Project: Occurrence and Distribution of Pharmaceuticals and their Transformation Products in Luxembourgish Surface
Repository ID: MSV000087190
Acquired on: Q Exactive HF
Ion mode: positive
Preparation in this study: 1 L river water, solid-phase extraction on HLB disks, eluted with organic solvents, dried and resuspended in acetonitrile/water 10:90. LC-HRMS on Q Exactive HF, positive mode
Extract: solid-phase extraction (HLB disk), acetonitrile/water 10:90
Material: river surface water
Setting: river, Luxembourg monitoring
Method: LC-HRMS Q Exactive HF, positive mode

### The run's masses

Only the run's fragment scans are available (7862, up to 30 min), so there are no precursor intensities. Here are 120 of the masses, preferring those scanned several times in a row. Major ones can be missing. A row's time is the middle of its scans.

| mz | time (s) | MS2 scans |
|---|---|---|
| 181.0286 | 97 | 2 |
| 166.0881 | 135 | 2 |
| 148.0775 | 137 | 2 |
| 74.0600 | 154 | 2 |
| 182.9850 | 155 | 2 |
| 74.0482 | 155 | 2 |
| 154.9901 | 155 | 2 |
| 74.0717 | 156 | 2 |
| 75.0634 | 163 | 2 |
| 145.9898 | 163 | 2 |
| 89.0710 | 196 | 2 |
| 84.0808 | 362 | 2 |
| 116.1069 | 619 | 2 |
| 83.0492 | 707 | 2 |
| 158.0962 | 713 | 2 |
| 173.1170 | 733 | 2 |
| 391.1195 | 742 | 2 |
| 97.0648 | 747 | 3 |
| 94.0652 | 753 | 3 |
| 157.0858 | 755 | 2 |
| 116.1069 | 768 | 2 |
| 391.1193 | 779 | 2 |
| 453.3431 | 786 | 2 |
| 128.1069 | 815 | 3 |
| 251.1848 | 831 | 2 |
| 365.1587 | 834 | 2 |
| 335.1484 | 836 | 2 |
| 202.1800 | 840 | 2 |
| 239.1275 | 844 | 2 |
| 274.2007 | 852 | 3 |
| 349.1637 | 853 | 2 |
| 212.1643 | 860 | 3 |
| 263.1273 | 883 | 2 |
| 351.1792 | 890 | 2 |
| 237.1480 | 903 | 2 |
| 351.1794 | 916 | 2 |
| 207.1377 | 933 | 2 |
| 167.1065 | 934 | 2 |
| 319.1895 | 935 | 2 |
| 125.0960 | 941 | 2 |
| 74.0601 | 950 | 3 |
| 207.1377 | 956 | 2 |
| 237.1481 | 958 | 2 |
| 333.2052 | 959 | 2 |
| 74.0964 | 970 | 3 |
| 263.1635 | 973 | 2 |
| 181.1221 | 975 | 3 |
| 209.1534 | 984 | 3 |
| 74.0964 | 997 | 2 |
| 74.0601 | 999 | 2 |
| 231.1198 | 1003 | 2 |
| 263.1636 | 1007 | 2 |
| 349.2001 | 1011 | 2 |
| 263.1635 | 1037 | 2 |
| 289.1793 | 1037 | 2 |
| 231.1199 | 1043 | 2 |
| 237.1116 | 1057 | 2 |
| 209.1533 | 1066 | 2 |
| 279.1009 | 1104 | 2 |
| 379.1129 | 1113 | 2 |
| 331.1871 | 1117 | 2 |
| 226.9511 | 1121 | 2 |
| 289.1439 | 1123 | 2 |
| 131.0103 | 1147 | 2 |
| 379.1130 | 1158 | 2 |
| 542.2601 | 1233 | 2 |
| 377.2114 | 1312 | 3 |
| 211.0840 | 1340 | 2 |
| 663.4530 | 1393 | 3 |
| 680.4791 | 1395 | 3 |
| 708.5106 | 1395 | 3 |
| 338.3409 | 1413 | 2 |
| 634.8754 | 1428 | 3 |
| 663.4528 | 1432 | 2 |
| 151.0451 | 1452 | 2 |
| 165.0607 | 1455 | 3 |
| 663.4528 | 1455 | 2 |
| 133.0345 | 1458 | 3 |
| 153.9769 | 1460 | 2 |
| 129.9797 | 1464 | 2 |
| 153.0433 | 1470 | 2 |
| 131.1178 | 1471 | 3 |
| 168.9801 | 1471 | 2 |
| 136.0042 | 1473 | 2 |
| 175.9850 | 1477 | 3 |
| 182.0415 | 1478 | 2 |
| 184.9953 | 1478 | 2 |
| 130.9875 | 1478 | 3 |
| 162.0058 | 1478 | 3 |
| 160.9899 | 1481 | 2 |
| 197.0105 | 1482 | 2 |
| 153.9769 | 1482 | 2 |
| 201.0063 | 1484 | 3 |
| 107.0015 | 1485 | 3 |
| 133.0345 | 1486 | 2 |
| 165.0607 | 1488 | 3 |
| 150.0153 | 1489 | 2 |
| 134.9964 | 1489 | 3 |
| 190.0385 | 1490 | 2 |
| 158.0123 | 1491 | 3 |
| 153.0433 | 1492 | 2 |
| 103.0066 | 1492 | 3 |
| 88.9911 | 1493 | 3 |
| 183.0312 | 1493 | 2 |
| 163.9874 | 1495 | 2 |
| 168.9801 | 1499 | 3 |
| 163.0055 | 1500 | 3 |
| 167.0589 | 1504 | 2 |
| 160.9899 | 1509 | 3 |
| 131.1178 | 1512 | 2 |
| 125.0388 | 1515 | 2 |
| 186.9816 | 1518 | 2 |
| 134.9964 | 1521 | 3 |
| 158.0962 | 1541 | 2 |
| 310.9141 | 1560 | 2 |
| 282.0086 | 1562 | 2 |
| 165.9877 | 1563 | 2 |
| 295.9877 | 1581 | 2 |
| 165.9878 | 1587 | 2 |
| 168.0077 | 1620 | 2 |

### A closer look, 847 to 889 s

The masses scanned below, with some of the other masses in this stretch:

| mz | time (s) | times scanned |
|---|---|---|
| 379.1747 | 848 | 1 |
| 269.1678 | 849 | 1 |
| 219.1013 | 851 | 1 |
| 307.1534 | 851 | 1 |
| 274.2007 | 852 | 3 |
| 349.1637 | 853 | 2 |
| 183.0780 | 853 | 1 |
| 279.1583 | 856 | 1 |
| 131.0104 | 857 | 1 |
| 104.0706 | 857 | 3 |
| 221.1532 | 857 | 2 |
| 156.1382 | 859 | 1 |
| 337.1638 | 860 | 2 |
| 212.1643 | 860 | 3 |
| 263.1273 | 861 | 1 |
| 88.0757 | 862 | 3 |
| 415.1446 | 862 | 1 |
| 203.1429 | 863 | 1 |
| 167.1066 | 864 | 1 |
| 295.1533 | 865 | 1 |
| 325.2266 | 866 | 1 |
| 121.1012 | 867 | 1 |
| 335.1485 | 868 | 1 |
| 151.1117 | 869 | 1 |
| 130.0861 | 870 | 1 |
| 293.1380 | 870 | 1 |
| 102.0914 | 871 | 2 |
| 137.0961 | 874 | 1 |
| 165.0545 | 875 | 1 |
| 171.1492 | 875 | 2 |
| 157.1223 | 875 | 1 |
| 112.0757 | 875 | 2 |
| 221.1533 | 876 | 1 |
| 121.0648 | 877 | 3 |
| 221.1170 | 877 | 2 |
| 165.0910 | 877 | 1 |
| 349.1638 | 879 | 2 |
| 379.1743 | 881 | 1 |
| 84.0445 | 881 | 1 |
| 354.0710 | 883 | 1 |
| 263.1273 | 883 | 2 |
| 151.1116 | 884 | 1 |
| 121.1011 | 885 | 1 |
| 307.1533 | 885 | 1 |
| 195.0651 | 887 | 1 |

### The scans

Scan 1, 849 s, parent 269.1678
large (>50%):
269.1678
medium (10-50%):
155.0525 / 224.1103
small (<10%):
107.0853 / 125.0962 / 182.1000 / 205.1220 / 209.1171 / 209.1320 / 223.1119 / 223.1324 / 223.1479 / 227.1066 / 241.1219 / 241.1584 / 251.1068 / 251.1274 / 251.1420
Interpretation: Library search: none. Ranked ion formulas (unconfirmed): C14H25N2OS+, score 0.21. Neutral losses: C2H7N to 224.1103. By mass alone: 125.0962 C8H13O+, 107.0853 C8H11+.

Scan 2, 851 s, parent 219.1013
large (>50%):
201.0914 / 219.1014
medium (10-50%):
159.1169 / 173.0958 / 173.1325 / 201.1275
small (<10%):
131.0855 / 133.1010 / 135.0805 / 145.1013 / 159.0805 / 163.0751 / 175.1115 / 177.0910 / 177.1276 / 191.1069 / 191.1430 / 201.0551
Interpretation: Composition C13H15O3+; not identified further. Estimated probability 0.99.
Fragment ions: 219.1014 C13H15O3+ (precursor) | 201.0914 C13H13O2+ | 191.1069 C12H15O2+ | 177.0910 C11H13O2+ | 175.1115 C12H15O+ | 173.0958 C12H13O+ | 163.0751 C10H11O2+ | 159.0805 C11H11O+ | 145.1013 C11H13+ | 135.0805 C9H11O+ | 133.1010 C10H13+ | 131.0855 C10H11+

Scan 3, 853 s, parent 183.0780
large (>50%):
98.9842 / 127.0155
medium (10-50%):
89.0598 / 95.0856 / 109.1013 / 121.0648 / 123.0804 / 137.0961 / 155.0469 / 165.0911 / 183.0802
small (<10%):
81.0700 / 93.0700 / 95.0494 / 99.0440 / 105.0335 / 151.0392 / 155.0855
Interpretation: Composition C11H12NaO+; not identified further. Another ion of the same compound would help confirm this. Estimated probability 0.94.
Fragment ions: 183.0802 C11H12NaO+ (precursor) | 155.0469 C9H8NaO+ | 127.0155 C7H4NaO+ | 123.0804 C8H11O+ | 121.0648 C8H9O+ | 105.0335 C7H5O+ | 95.0856 C7H11+ | 95.0494 C6H7O+ | 93.0700 C7H9+ | 81.0700 C6H9+

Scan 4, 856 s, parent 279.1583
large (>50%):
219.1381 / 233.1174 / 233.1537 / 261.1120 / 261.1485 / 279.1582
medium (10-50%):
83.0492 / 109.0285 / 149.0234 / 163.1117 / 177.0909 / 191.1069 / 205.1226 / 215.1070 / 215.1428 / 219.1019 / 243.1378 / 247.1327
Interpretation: Composition C16H23O4+; not identified further. Estimated probability 1.00.
Fragment ions: 279.1582 C16H23O4+ (precursor) | 261.1485 C16H21O3+ | 247.1327 C15H19O3+ | 243.1378 C16H19O2+ | 233.1537 C15H21O2+ | 233.1174 C14H17O3+ | 219.1381 C14H19O2+ | 219.1019 C13H15O3+ | 215.1428 C15H19O+ | 215.1070 C14H15O2+ | 205.1226 C13H17O2+ | 191.1069 C12H15O2+ | 177.0909 C11H13O2+ | 163.1117 C11H15O+ | 149.0234 C8H5O3+ | 109.0285 C6H5O2+ | 83.0492 C5H7O+

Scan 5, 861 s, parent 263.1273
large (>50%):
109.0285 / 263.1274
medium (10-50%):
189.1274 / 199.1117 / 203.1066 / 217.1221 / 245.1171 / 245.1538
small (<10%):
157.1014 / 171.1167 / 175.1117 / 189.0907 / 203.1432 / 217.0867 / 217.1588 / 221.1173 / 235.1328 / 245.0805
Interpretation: Composition C15H19O4+; not identified further. Estimated probability 1.00.
Fragment ions: 263.1274 C15H19O4+ (precursor) | 245.1171 C15H17O3+ | 235.1328 C14H19O3+ | 221.1173 C13H17O3+ | 217.1221 C14H17O2+ | 217.0867 C13H13O3+ | 203.1066 C13H15O2+ | 199.1117 C14H15O+ | 189.1274 C13H17O+ | 189.0907 C12H13O2+ | 175.1117 C12H15O+ | 171.1167 C13H15+ | 157.1014 C12H13+ | 109.0285 C6H5O2+

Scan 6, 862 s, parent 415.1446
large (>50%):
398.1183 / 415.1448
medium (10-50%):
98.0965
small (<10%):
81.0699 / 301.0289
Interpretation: flecainide, O=C(NCC1CCCCN1)c1cc(OCC(F)(F)F)ccc1OCC(F)(F)F; C17H20F6N2O3, [M+H]+. No standard was run. Estimated probability 0.95. Likely class: Benzene and substituted derivatives.
Fragment ions: 415.1448 C17H21F6N2O3+ (precursor) | 398.1183 C17H18F6NO3+ | 301.0289 C11H7F6O3+ (*C(=O)c1cc(OCC(F)(F)F)ccc1OCC(F)(F)F) | 98.0965 C6H12N+ (*CC1CCCCN1) | 81.0699 C6H9+
Ranked candidates for C17H20F6N2O3 [M+H]+: flecainide, O=C(NCC1CCCCN1)c1cc(OCC(F)(F)F)ccc1OCC(F)(F)F, p=0.95 | other, p=0.05

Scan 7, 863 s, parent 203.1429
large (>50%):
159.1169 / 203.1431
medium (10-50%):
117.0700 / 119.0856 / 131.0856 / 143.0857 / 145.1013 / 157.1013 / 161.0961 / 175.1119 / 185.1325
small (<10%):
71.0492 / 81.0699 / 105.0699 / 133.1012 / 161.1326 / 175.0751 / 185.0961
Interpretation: Composition C14H19O+; not identified further. Estimated probability 1.00.
Fragment ions: 203.1431 C14H19O+ (precursor) | 185.1325 C14H17+ | 175.1119 C12H15O+ | 161.1326 C12H17+ | 161.0961 C11H13O+ | 159.1169 C12H15+ | 157.1013 C12H13+ | 145.1013 C11H13+ | 143.0857 C11H11+ | 133.1012 C10H13+ | 131.0856 C10H11+ | 119.0856 C9H11+ | 117.0700 C9H9+ | 105.0699 C8H9+ | 81.0699 C6H9+ | 71.0492 C4H7O+

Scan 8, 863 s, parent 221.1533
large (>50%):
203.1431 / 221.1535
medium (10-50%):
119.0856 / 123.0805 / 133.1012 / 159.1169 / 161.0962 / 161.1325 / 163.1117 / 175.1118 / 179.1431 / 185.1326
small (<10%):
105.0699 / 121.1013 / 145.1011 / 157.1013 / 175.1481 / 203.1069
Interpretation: Composition C14H21O2+; not identified further. Estimated probability 0.99.
Fragment ions: 221.1535 C14H21O2+ (precursor) | 203.1431 C14H19O+ | 185.1326 C14H17+ | 179.1431 C12H19O+ | 175.1481 C13H19+ | 175.1118 C12H15O+ | 163.1117 C11H15O+ | 161.1325 C12H17+ | 161.0962 C11H13O+ | 159.1169 C12H15+ | 157.1013 C12H13+ | 145.1011 C11H13+ | 133.1012 C10H13+ | 123.0805 C8H11O+ | 121.1013 C9H13+ | 119.0856 C9H11+ | 105.0699 C8H9+

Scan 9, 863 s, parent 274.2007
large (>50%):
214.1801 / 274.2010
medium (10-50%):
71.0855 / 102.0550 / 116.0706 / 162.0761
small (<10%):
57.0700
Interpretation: C14H28NO4+; most likely C14H27NO4 as [M+H]+. No structure assigned. Estimated probability 0.97. Likely class: Carboxylic acids and derivatives.
Fragment ions: 274.2010 C14H28NO4+ (precursor) | 214.1801 C12H24NO2+ | 162.0761 C6H12NO4+ | 116.0706 C5H10NO2+ | 102.0550 C4H8NO2+ | 71.0855 C5H11+ | 57.0700 C4H9+
Ranked candidates for C14H27NO4 [M+H]+: 3-[2-carboxyethyl(octyl)amino]propanoic acid, CCCCCCCCN(CCC(=O)O)CCC(=O)O, p=0.36 | 3-[2-carboxyethyl(2-ethylhexyl)amino]propanoic acid, CCCCC(CC)CN(CCC(=O)O)CCC(=O)O, p=0.18 | other, p=0.46

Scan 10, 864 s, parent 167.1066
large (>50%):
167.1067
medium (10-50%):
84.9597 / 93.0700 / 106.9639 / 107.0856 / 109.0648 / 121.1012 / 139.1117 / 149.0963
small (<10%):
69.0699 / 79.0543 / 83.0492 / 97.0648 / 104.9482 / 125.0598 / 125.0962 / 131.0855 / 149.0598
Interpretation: Composition C10H15O2+; not identified further. Estimated probability 1.00.
Fragment ions: 167.1067 C10H15O2+ (precursor) | 149.0963 C10H13O+ | 139.1117 C9H15O+ | 131.0855 C10H11+ | 125.0962 C8H13O+ | 125.0598 C7H9O2+ | 121.1012 C9H13+ | 109.0648 C7H9O+ | 107.0856 C8H11+ | 97.0648 C6H9O+ | 93.0700 C7H9+ | 83.0492 C5H7O+ | 79.0543 C6H7+ | 69.0699 C5H9+

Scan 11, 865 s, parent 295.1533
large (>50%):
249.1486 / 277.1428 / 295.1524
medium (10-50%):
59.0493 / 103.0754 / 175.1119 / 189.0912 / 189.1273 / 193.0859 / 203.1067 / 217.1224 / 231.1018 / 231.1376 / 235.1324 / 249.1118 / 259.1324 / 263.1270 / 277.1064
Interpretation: C16H23O5+; most likely C16H22O5 as [M+H]+. No structure assigned. Estimated probability 0.80.
Fragment ions: 295.1524 C16H23O5+ (precursor) | 277.1428 C16H21O4+ | 263.1270 C15H19O4+ | 259.1324 C16H19O3+ | 249.1486 C15H21O3+ | 249.1118 C14H17O4+ | 235.1324 C14H19O3+ | 231.1376 C15H19O2+ | 231.1018 C14H15O3+ | 217.1224 C14H17O2+ | 203.1067 C13H15O2+ | 193.0859 C11H13O3+ | 189.1273 C13H17O+ | 189.0912 C12H13O2+ | 175.1119 C12H15O+ | 103.0754 C5H11O2+ | 59.0493 C3H7O+

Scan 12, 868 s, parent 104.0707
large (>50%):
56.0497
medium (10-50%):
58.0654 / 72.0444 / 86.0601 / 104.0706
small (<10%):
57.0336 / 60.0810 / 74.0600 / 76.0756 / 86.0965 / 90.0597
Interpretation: Composition C4H10NO2+; not identified further. Estimated probability 1.00.
Fragment ions: 104.0706 C4H10NO2+ (precursor) | 86.0601 C4H8NO+ | 76.0756 C3H10NO+ | 74.0600 C3H8NO+ | 72.0444 C3H6NO+ | 60.0810 C3H10N+ | 58.0654 C3H8N+ | 57.0336 C3H5O+ | 56.0497 C3H6N+

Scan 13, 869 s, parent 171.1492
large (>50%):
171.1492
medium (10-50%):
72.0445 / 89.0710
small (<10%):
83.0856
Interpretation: C9H19N2O+; most likely C9H18N2O as [M+H]+. No structure assigned. Estimated probability 0.90.
Fragment ions: 171.1492 C9H19N2O+ (precursor) | 89.0710 C3H9N2O+ | 83.0856 C6H11+ | 72.0445 C3H6NO+
Ranked candidates for C9H18N2O [M+H]+: 3-Cyclohexyl-1,1-dimethylurea, CN(C)C(=O)NC1CCCCC1, p=0.20 | other, p=0.80

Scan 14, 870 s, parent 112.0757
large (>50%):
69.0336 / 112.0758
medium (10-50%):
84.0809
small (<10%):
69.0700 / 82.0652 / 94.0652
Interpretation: Composition C6H10NO+; not identified further. Estimated probability 1.00. Likely class: Pyrrolidines.
Fragment ions: 112.0758 C6H10NO+ (precursor) | 94.0652 C6H8N+ | 84.0809 C5H10N+ | 82.0652 C5H8N+ | 69.0700 C5H9+ | 69.0336 C4H5O+

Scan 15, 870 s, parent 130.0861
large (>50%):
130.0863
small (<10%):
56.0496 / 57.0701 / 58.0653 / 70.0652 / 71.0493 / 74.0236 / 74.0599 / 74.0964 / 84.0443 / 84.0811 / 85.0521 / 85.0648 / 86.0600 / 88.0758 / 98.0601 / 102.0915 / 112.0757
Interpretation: Composition C6H12NO2+; not identified further. Estimated probability 1.00.
Fragment ions: 130.0863 C6H12NO2+ (precursor) | 112.0757 C6H10NO+ | 102.0915 C5H12NO+ | 98.0601 C5H8NO+ | 88.0758 C4H10NO+ | 86.0600 C4H8NO+ | 85.0648 C5H9O+ | 84.0811 C5H10N+ | 84.0443 C4H6NO+ | 74.0964 C4H12N+ | 74.0599 C3H8NO+ | 74.0236 C2H4NO2+ | 71.0493 C4H7O+ | 70.0652 C4H8N+ | 58.0653 C3H8N+ | 57.0701 C4H9+ | 56.0496 C3H6N+

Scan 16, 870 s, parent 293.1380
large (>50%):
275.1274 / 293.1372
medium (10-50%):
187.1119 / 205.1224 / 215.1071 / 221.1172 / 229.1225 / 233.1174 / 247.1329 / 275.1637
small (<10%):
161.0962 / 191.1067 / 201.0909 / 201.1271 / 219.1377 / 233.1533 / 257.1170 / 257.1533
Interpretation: Composition C16H21O5+; not identified further. Estimated probability 1.00.
Fragment ions: 293.1372 C16H21O5+ (precursor) | 275.1274 C16H19O4+ | 257.1170 C16H17O3+ | 247.1329 C15H19O3+ | 233.1174 C14H17O3+ | 229.1225 C15H17O2+ | 221.1172 C13H17O3+ | 219.1377 C14H19O2+ | 215.1071 C14H15O2+ | 205.1224 C13H17O2+ | 201.1271 C14H17O+ | 201.0909 C13H13O2+ | 191.1067 C12H15O2+ | 187.1119 C13H15O+ | 161.0962 C11H13O+

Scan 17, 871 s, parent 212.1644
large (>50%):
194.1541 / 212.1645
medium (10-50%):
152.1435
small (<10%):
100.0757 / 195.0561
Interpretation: C12H22NO2+; most likely C12H21NO2 as [M+H]+. No structure assigned. Estimated probability 0.77.
Fragment ions: 212.1645 C12H22NO2+ (precursor) | 194.1541 C12H20NO+ | 152.1435 C10H18N+ | 100.0757 C5H10NO+

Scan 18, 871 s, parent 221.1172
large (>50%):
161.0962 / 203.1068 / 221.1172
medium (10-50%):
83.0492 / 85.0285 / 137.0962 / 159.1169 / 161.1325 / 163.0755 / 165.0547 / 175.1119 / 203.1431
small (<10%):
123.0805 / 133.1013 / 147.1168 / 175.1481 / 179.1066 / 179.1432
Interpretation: Composition C13H17O3+; not identified further. Estimated probability 1.00.
Fragment ions: 221.1172 C13H17O3+ (precursor) | 203.1068 C13H15O2+ | 179.1066 C11H15O2+ | 175.1119 C12H15O+ | 165.0547 C9H9O3+ | 163.0755 C10H11O2+ | 161.0962 C11H13O+ | 159.1169 C12H15+ | 147.1168 C11H15+ | 137.0962 C9H13O+ | 133.1013 C10H13+ | 123.0805 C8H11O+ | 85.0285 C4H5O2+ | 83.0492 C5H7O+

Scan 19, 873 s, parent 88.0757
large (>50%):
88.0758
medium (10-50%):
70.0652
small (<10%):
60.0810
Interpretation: C4H10NO+; most likely C4H9NO as [M+H]+. No structure assigned. Estimated probability 0.97.
Fragment ions: 88.0758 C4H10NO+ (precursor) | 70.0652 C4H8N+ | 60.0810 C3H10N+
Ranked candidates for C4H9NO [M+H]+: Morpholine, C1COCCN1, p=0.11 | 2-(1-Aziridinyl)ethanol, OCCN1CC1, p=0.06 | other, p=0.83

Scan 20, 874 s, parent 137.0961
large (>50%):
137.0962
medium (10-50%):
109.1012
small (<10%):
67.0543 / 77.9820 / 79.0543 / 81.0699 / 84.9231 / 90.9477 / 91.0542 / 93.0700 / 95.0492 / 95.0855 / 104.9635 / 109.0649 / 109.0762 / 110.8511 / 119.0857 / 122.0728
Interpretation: Composition C9H13O+; not identified further. Estimated probability 1.00.
Fragment ions: 137.0962 C9H13O+ (precursor) | 122.0728 C8H10O+• | 119.0857 C9H11+ | 109.1012 C8H13+ | 109.0649 C7H9O+ | 95.0855 C7H11+ | 95.0492 C6H7O+ | 93.0700 C7H9+ | 91.0542 C7H7+ | 81.0699 C6H9+ | 79.0543 C6H7+ | 67.0543 C5H7+

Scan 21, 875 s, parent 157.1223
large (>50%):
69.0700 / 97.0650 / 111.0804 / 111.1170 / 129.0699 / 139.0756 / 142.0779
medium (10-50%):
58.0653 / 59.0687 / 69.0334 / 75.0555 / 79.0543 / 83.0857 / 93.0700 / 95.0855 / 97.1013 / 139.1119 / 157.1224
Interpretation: C9H17O2+; most likely C9H16O2 as [M+H]+. No structure assigned. Estimated probability 0.96.
Fragment ions: 157.1224 C9H17O2+ (precursor) | 139.1119 C9H15O+ | 111.1170 C8H15+ | 111.0804 C7H11O+ | 97.1013 C7H13+ | 97.0650 C6H9O+ | 95.0855 C7H11+ | 93.0700 C7H9+ | 83.0857 C6H11+ | 79.0543 C6H7+ | 69.0700 C5H9+ | 69.0334 C4H5O+

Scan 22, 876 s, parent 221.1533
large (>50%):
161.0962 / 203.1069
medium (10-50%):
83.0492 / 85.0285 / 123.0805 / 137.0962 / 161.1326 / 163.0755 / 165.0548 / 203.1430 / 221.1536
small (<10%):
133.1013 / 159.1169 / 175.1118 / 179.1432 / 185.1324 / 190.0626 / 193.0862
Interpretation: Composition C14H21O2+; not identified further. Estimated probability 0.99.
Fragment ions: 221.1536 C14H21O2+ (precursor) | 203.1430 C14H19O+ | 185.1324 C14H17+ | 179.1432 C12H19O+ | 175.1118 C12H15O+ | 163.0755 C10H11O2+ | 161.1326 C12H17+ | 161.0962 C11H13O+ | 159.1169 C12H15+ | 137.0962 C9H13O+ | 133.1013 C10H13+ | 123.0805 C8H11O+ | 85.0285 C4H5O2+ | 83.0492 C5H7O+

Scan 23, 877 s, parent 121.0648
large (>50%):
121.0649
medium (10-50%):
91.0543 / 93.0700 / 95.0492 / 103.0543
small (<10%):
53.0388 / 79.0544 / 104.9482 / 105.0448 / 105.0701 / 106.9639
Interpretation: Composition C8H9O+; not identified further. Estimated probability 1.00.
Fragment ions: 121.0649 C8H9O+ (precursor) | 103.0543 C8H7+ | 95.0492 C6H7O+ | 93.0700 C7H9+ | 91.0543 C7H7+ | 79.0544 C6H7+ | 53.0388 C4H5+

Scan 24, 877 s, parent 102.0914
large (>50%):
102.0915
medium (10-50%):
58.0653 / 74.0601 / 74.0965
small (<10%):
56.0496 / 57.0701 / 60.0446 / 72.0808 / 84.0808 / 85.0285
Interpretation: Composition C5H12NO+; not identified further. Estimated probability 1.00.
Fragment ions: 102.0915 C5H12NO+ (precursor) | 84.0808 C5H10N+ | 74.0965 C4H12N+ | 74.0601 C3H8NO+ | 72.0808 C4H10N+ | 60.0446 C2H6NO+ | 58.0653 C3H8N+ | 57.0701 C4H9+ | 56.0496 C3H6N+

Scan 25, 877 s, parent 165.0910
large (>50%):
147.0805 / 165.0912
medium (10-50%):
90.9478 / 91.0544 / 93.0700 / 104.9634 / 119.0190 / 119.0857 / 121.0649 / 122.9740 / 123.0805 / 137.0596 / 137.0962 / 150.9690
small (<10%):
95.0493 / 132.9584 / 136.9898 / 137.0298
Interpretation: Composition C10H13O2+; not identified further. May be an in-source fragment. Estimated probability 0.99.
Fragment ions: 165.0912 C10H13O2+ (precursor) | 147.0805 C10H11O+ | 137.0962 C9H13O+ | 137.0596 C8H9O2+ | 123.0805 C8H11O+ | 121.0649 C8H9O+ | 119.0857 C9H11+ | 95.0493 C6H7O+ | 93.0700 C7H9+ | 91.0544 C7H7+

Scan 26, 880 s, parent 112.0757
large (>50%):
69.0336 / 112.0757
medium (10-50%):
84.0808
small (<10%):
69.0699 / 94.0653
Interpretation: Composition C6H10NO+; not identified further. Estimated probability 1.00. Likely class: Pyrrolidines.
Fragment ions: 112.0757 C6H10NO+ (precursor) | 94.0653 C6H8N+ | 84.0808 C5H10N+ | 69.0699 C5H9+ | 69.0336 C4H5O+

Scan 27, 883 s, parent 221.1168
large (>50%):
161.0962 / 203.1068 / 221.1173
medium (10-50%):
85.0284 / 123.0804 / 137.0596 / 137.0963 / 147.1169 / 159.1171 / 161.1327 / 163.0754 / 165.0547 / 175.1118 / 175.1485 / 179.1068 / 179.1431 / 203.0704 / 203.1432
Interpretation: Composition C13H17O3+; not identified further. Estimated probability 1.00.
Fragment ions: 221.1173 C13H17O3+ (precursor) | 203.1068 C13H15O2+ | 179.1068 C11H15O2+ | 175.1118 C12H15O+ | 165.0547 C9H9O3+ | 163.0754 C10H11O2+ | 161.0962 C11H13O+ | 159.1171 C12H15+ | 147.1169 C11H15+ | 137.0963 C9H13O+ | 137.0596 C8H9O2+ | 123.0804 C8H11O+ | 85.0284 C4H5O2+

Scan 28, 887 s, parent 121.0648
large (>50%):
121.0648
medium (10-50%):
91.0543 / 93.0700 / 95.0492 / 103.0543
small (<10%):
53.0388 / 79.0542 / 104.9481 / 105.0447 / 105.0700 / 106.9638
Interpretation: Composition C8H9O+; not identified further. May be an in-source fragment. Estimated probability 1.00.
Fragment ions: 121.0648 C8H9O+ (precursor) | 103.0543 C8H7+ | 95.0492 C6H7O+ | 93.0700 C7H9+ | 91.0543 C7H7+ | 79.0542 C6H7+ | 53.0388 C4H5+

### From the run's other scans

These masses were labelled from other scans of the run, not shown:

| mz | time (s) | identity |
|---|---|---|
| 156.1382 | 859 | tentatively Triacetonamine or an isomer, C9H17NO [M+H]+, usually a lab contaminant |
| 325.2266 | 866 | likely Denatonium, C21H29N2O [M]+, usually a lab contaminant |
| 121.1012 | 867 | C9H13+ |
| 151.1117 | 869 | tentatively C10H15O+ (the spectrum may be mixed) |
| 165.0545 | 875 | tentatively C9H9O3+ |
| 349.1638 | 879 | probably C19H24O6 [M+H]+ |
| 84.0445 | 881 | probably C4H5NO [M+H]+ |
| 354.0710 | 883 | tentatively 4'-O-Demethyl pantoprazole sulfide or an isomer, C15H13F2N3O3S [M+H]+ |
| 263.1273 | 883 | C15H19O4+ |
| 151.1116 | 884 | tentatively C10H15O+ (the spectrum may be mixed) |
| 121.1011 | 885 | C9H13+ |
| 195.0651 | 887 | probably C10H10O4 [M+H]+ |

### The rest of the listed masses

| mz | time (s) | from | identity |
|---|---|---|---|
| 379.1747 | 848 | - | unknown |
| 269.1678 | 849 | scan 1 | unknown |
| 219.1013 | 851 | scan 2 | C13H15O3+ |
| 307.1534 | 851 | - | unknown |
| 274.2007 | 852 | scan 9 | probably C14H27NO4 [M+H]+ |
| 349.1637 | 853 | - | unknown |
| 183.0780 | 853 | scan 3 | probably C11H12NaO+ |
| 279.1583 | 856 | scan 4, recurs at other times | C16H23O4+ (perhaps background, or a peak's tail) |
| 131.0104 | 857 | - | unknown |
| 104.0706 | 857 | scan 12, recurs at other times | C4H10NO2+ (perhaps background, or a peak's tail) |
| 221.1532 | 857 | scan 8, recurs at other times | C14H21O2+ (perhaps background, or a peak's tail) |
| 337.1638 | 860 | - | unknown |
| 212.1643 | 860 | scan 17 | probably C12H21NO2 [M+H]+ |
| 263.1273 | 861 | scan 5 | C15H19O4+ |
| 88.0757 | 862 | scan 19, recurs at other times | probably C4H9NO [M+H]+ (perhaps background, or a peak's tail) |
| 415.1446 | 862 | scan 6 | flecainide, C17H20F6N2O3 [M+H]+ |
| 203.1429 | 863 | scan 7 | C14H19O+ |
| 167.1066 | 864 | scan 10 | C10H15O2+ |
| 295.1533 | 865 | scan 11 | probably C16H22O5 [M+H]+ |
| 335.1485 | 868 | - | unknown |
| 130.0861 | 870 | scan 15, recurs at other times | C6H12NO2+ (perhaps background, or a peak's tail) |
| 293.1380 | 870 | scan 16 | C16H21O5+ |
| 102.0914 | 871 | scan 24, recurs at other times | C5H12NO+ (perhaps background, or a peak's tail) |
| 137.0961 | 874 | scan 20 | C9H13O+ |
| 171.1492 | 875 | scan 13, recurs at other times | probably C9H18N2O [M+H]+ (perhaps background, or a peak's tail) |
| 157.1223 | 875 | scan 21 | probably C9H16O2 [M+H]+ |
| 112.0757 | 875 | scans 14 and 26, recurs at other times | C6H10NO+ (perhaps background, or a peak's tail) |
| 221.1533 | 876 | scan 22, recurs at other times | C14H21O2+ (perhaps background, or a peak's tail) |
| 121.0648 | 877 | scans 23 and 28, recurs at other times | C8H9O+ (perhaps background, or a peak's tail) |
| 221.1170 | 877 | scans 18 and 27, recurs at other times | C13H17O3+ (perhaps background, or a peak's tail) |
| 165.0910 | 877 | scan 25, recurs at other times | C10H13O2+ (perhaps background, or a peak's tail) |
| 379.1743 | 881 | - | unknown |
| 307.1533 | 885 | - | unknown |